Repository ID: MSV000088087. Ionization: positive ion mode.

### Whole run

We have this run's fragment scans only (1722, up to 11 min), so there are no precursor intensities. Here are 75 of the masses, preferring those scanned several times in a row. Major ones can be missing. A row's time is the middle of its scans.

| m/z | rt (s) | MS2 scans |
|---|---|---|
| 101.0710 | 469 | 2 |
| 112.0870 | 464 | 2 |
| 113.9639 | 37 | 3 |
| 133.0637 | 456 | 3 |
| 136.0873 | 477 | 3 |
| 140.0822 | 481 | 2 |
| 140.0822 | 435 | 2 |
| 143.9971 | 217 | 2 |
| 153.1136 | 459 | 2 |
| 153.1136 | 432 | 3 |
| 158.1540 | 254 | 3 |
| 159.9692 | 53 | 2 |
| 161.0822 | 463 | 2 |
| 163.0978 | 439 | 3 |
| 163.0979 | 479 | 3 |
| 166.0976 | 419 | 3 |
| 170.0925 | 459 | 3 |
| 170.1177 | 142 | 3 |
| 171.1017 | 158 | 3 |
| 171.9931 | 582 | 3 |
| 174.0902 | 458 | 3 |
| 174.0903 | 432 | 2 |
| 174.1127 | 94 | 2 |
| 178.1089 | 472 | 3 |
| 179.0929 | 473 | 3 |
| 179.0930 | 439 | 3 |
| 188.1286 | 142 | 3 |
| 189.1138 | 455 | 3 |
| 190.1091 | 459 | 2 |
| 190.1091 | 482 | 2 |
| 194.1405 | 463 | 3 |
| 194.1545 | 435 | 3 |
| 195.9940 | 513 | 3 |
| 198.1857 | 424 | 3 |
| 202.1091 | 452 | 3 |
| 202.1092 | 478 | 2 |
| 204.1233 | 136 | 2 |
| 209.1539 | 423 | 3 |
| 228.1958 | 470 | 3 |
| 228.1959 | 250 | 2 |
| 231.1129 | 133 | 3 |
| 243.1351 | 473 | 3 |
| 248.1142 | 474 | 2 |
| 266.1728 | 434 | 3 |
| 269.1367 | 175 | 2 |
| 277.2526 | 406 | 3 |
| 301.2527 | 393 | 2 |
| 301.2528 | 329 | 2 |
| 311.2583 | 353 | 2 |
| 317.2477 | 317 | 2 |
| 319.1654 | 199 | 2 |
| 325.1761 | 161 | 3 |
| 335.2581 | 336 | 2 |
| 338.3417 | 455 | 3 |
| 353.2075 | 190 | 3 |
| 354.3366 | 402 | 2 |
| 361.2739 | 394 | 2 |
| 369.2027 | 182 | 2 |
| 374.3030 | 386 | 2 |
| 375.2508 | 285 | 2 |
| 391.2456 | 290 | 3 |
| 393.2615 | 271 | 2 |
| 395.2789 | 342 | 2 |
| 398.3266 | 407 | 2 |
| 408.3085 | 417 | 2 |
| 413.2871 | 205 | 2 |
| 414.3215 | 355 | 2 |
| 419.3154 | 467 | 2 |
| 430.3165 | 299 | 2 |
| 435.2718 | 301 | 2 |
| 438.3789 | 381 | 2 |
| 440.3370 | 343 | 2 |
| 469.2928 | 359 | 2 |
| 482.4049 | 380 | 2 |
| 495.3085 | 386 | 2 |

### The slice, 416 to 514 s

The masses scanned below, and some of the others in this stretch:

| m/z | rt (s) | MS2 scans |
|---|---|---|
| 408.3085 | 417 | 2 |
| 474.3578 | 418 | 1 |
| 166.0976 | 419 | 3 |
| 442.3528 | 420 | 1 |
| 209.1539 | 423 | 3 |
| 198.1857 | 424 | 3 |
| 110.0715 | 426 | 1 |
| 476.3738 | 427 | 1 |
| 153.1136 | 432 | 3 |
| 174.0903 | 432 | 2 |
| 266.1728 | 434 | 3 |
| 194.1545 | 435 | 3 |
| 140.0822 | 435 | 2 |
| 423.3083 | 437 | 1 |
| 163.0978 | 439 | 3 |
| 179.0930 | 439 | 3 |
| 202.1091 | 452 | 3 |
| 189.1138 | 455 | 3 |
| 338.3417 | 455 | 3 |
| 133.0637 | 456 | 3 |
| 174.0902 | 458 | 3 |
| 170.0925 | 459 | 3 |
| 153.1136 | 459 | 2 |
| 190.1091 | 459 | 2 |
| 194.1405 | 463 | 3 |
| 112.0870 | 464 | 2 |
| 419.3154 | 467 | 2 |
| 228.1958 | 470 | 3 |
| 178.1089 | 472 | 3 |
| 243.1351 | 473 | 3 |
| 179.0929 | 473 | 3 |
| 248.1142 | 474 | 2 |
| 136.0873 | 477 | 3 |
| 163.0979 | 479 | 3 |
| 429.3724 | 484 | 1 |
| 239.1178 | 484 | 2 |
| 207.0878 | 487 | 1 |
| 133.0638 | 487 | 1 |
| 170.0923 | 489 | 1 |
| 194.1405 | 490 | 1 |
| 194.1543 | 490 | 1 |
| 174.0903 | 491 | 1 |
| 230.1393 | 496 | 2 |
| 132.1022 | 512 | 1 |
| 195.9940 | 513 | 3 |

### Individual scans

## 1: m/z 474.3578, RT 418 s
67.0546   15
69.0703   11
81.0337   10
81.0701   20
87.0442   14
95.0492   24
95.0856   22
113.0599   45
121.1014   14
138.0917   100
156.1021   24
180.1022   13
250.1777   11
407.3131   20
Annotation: Tentative composition C29H48NO4+.
Peak formulas, by exact mass: 180.1022 C10H14NO2+; 156.1021 C8H14NO2+; 138.0917 C8H12NO+; 121.1014 C9H13+; 113.0599 C6H9O2+; 95.0856 C7H11+; 95.0492 C6H7O+; 87.0442 C4H7O2+; 81.0701 C6H9+; 81.0337 C5H5O+; 69.0703 C5H9+; 67.0546 C5H7+

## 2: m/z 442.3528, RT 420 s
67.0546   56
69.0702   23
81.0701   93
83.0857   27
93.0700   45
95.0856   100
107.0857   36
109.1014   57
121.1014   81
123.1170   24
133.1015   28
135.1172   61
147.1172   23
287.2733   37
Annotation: The ion is C25H48NO5+.
Peak formulas, by exact mass: 147.1172 C11H15+; 135.1172 C10H15+; 133.1015 C10H13+; 123.1170 C9H15+; 121.1014 C9H13+; 109.1014 C8H13+; 107.0857 C8H11+; 95.0856 C7H11+; 93.0700 C7H9+; 83.0857 C6H11+; 81.0701 C6H9+; 69.0702 C5H9+; 67.0546 C5H7+

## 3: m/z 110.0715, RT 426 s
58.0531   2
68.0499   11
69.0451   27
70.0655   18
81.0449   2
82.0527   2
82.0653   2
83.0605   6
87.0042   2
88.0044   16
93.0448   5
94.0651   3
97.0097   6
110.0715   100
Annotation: The ion is C5H8N3+.
Peak formulas, by exact mass: 110.0715 precursor; 93.0448 C5H5N2+ loss of NH3; 83.0605 C4H7N2+ loss of HCN; 81.0449 C4H5N2+ loss of CH3N; 70.0655 C4H8N+ loss of CN2; 69.0451 C3H5N2+ loss of C2H3N; 68.0499 C4H6N+ loss of CH2N2

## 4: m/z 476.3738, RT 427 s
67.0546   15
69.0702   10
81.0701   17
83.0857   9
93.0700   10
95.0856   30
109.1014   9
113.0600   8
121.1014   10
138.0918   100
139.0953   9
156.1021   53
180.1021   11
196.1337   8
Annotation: Tentative composition C29H50NO4+.
Peak formulas, by exact mass: 196.1337 C11H18NO2+; 180.1021 C10H14NO2+; 156.1021 C8H14NO2+; 138.0918 C8H12NO+; 121.1014 C9H13+; 113.0600 C6H9O2+; 109.1014 C8H13+; 95.0856 C7H11+; 93.0700 C7H9+; 83.0857 C6H11+; 81.0701 C6H9+; 69.0702 C5H9+; 67.0546 C5H7+

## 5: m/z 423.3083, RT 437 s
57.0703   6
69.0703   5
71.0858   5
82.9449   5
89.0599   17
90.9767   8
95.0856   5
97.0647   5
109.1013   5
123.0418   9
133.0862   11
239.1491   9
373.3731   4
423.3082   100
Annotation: Small ions: 133.0862 C6H13O3+, 109.1013 C8H13+, 97.0647 C6H9O+, 95.0856 C7H11+, 89.0599 C4H9O2+, 71.0858 C5H11+, 69.0703 C5H9+, 57.0703 C4H9+. No formula scored well. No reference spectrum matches.

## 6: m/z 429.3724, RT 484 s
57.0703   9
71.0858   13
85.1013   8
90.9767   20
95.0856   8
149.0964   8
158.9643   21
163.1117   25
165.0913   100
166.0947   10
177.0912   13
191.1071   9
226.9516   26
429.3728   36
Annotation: C29H49O2+; most likely C29H48O2 as [M+H]+. No structure assigned. Likely class: Prenol lipids.
Ranked candidates: Cc1c(C)c2c(c(C)c1O)CCC(C)(C=CCC(C)CCCC(C)CCCC(C)C)O2 as [M+H]+: 0.13; Cc1c(C)c2c(c(C)c1O)CCC(C)(CCCC(C)CCCC(C)CCCC(C)(C)O)O2 as [M+H-H2O]+: 0.07; 13-hydroxy-alpha-tocopherol, Cc1c(C)c2c(c(C)c1O)CCC(C)(CCCC(C)CCCC(C)CCCC(C)CO)O2 as [M+H-H2O]+: 0.04; none of these: 0.76
Peak formulas, by exact mass: 429.3728 precursor; 191.1071 C12H15O2+; 177.0912 C11H13O2+; 165.0913 C10H13O2+; 163.1117 C11H15O+; 149.0964 C10H13O+; 95.0856 C7H11+; 85.1013 C6H13+; 71.0858 C5H11+; 57.0703 C4H9+

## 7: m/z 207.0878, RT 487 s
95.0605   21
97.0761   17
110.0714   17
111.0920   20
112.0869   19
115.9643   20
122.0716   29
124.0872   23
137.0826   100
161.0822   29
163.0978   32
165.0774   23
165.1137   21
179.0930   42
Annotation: Tentative composition C9H11N4O2+.
Peak formulas, by exact mass: 179.0930 C8H11N4O+ loss of CO; 165.0774 C7H9N4O+ loss of C2H2O; 163.0978 C8H11N4+ loss of CO2; 161.0822 C8H9N4+ loss of CH2O2; 137.0826 C6H9N4+ loss of C3H2O2; 124.0872 C6H10N3+ loss of C3HNO2; 122.0716 C6H8N3+ loss of C3H3NO2; 111.0920 C6H11N2+ loss of C3N2O2; 110.0714 C5H8N3+ loss of C4H3NO2; 97.0761 C5H9N2+; 95.0605 C5H7N2+

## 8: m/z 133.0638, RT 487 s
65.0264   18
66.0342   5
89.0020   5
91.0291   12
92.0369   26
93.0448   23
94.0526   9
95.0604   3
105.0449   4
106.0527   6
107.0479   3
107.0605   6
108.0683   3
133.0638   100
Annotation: Neutral losses: HCN to 106.0527. Small ions: 105.0449 C6H5N2+, 93.0448 C5H5N2+, 91.0291 C5H3N2+, 66.0342 C4H4N+. No formula scored well. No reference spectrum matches.

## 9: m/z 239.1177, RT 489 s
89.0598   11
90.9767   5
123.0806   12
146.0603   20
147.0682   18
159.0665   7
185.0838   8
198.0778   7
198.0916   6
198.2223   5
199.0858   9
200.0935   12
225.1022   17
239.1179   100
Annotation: Tentative composition C15H15N2O+. This scan alone may not settle the call.

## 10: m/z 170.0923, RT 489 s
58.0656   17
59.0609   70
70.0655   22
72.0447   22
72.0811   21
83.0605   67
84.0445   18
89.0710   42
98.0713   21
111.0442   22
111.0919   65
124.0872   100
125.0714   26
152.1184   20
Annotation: C7H12N3O2+; most likely C7H11N3O2 as [M+H]+. No structure assigned.
Ranked candidates: 1-Methyl-L-histidine, Cn1cnc(CC(N)C(=O)O)c1 as [M+H]+: 0.06; 3-methylhistidine, C[n+]1c[nH]cc1CC(N)C(=O)O as [M+H]+: 0.06; 2-(1H-imidazol-5-ylmethylamino)propanoic acid, CC(NCc1cnc[nH]1)C(=O)O as [M+H]+: 0.04; none of these: 0.84
Peak formulas, by exact mass: 125.0714 C6H9N2O+ loss of CH3NO; 124.0872 C6H10N3+ loss of CH2O2; 111.0919 C6H11N2+ loss of CHNO2; 111.0442 C6H7O2+ loss of CH5N3; 98.0713 C4H8N3+ loss of C3H4O2; 89.0710 C3H9N2O+ loss of C4H3NO; 84.0445 C4H6NO+ loss of C3H6N2O; 83.0605 C4H7N2+ loss of C3H5NO2; 72.0811 C4H10N+ loss of C3H2N2O2; 72.0447 C3H6NO+ loss of C4H6N2O; 70.0655 C4H8N+; 59.0609 C2H7N2+; 58.0656 C3H8N+

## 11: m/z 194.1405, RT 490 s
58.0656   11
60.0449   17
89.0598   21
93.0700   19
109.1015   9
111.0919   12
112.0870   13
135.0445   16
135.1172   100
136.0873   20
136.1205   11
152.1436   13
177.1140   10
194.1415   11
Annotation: The ion is C9H16N5+. This ion alone may not settle the call.

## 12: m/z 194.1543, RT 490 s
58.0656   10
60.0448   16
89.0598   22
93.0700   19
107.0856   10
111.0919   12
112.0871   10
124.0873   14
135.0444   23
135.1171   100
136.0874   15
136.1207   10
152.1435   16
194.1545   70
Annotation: Tentative composition C12H20NO+. The call may need more than this one scan.
Peak formulas, by exact mass: 194.1545 precursor; 152.1435 C10H18N+ loss of C2H2O; 135.1171 C10H15+ loss of C2H5NO; 107.0856 C8H11+ loss of C4H9NO; 93.0700 C7H9+; 60.0448 C2H6NO+; 58.0656 C3H8N+

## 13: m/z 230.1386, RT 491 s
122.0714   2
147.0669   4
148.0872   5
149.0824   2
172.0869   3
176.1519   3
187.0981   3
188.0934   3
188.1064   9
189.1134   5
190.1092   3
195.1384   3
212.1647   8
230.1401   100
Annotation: Tentative composition C11H20NO4+.

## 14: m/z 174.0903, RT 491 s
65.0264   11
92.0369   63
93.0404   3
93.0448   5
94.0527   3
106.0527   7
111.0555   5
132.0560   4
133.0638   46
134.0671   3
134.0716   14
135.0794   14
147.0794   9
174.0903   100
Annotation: Neutral losses: HCN to 147.0794. Small ions: 134.0716 C7H8N3+, 132.0560 C7H6N3+. No formula scored well. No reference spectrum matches.

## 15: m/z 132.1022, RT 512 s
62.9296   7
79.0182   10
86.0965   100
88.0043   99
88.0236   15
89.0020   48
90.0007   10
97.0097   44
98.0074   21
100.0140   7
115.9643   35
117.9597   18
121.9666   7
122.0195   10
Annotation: The ion is C6H14NO2+. This scan alone may not settle the call. Some main peaks are unassigned, so the spectrum may be mixed.

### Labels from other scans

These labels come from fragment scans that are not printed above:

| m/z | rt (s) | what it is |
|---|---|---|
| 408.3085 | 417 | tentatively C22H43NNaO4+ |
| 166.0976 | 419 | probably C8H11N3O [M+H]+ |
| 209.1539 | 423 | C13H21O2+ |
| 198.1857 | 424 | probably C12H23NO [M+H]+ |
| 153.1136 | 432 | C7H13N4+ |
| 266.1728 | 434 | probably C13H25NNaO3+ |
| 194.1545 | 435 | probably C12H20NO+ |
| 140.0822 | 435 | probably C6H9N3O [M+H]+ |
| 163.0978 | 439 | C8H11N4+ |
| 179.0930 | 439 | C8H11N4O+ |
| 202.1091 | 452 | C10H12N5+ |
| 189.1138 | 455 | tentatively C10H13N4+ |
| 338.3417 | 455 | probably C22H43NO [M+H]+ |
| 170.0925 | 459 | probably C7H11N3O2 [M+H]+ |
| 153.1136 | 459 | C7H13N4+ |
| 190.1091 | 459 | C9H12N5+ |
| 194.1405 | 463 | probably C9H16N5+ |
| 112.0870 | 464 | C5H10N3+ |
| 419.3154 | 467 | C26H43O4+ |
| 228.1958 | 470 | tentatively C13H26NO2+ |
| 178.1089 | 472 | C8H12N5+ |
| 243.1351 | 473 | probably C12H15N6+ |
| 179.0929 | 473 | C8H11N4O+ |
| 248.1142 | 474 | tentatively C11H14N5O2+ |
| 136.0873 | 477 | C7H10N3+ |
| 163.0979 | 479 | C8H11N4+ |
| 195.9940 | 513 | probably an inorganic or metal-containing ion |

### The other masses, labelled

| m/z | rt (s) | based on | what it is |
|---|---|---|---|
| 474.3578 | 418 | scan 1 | tentatively C29H48NO4+ |
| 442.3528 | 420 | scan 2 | C25H48NO5+ |
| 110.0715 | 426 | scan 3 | C5H8N3+ |
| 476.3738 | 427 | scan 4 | tentatively C29H50NO4+ |
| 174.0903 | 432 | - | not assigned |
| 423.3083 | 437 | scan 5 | not assigned |
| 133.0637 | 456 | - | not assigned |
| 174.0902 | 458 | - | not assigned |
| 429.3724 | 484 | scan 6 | probably C29H48O2 [M+H]+ |
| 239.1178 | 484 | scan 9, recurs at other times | tentatively C15H15N2O+ (perhaps background, or a peak's tail) |
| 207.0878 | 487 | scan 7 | tentatively C9H11N4O2+ |
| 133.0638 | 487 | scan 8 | not assigned |
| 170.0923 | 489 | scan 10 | probably C7H11N3O2 [M+H]+ |
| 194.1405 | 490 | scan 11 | probably C9H16N5+ |
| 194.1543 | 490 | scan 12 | tentatively C12H20NO+ |
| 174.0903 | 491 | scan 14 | not assigned |
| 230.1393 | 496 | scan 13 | tentatively C11H20NO4+ |
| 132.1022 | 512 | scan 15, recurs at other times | probably C6H14NO2+ (the spectrum may be mixed) (perhaps background, or a peak's tail) |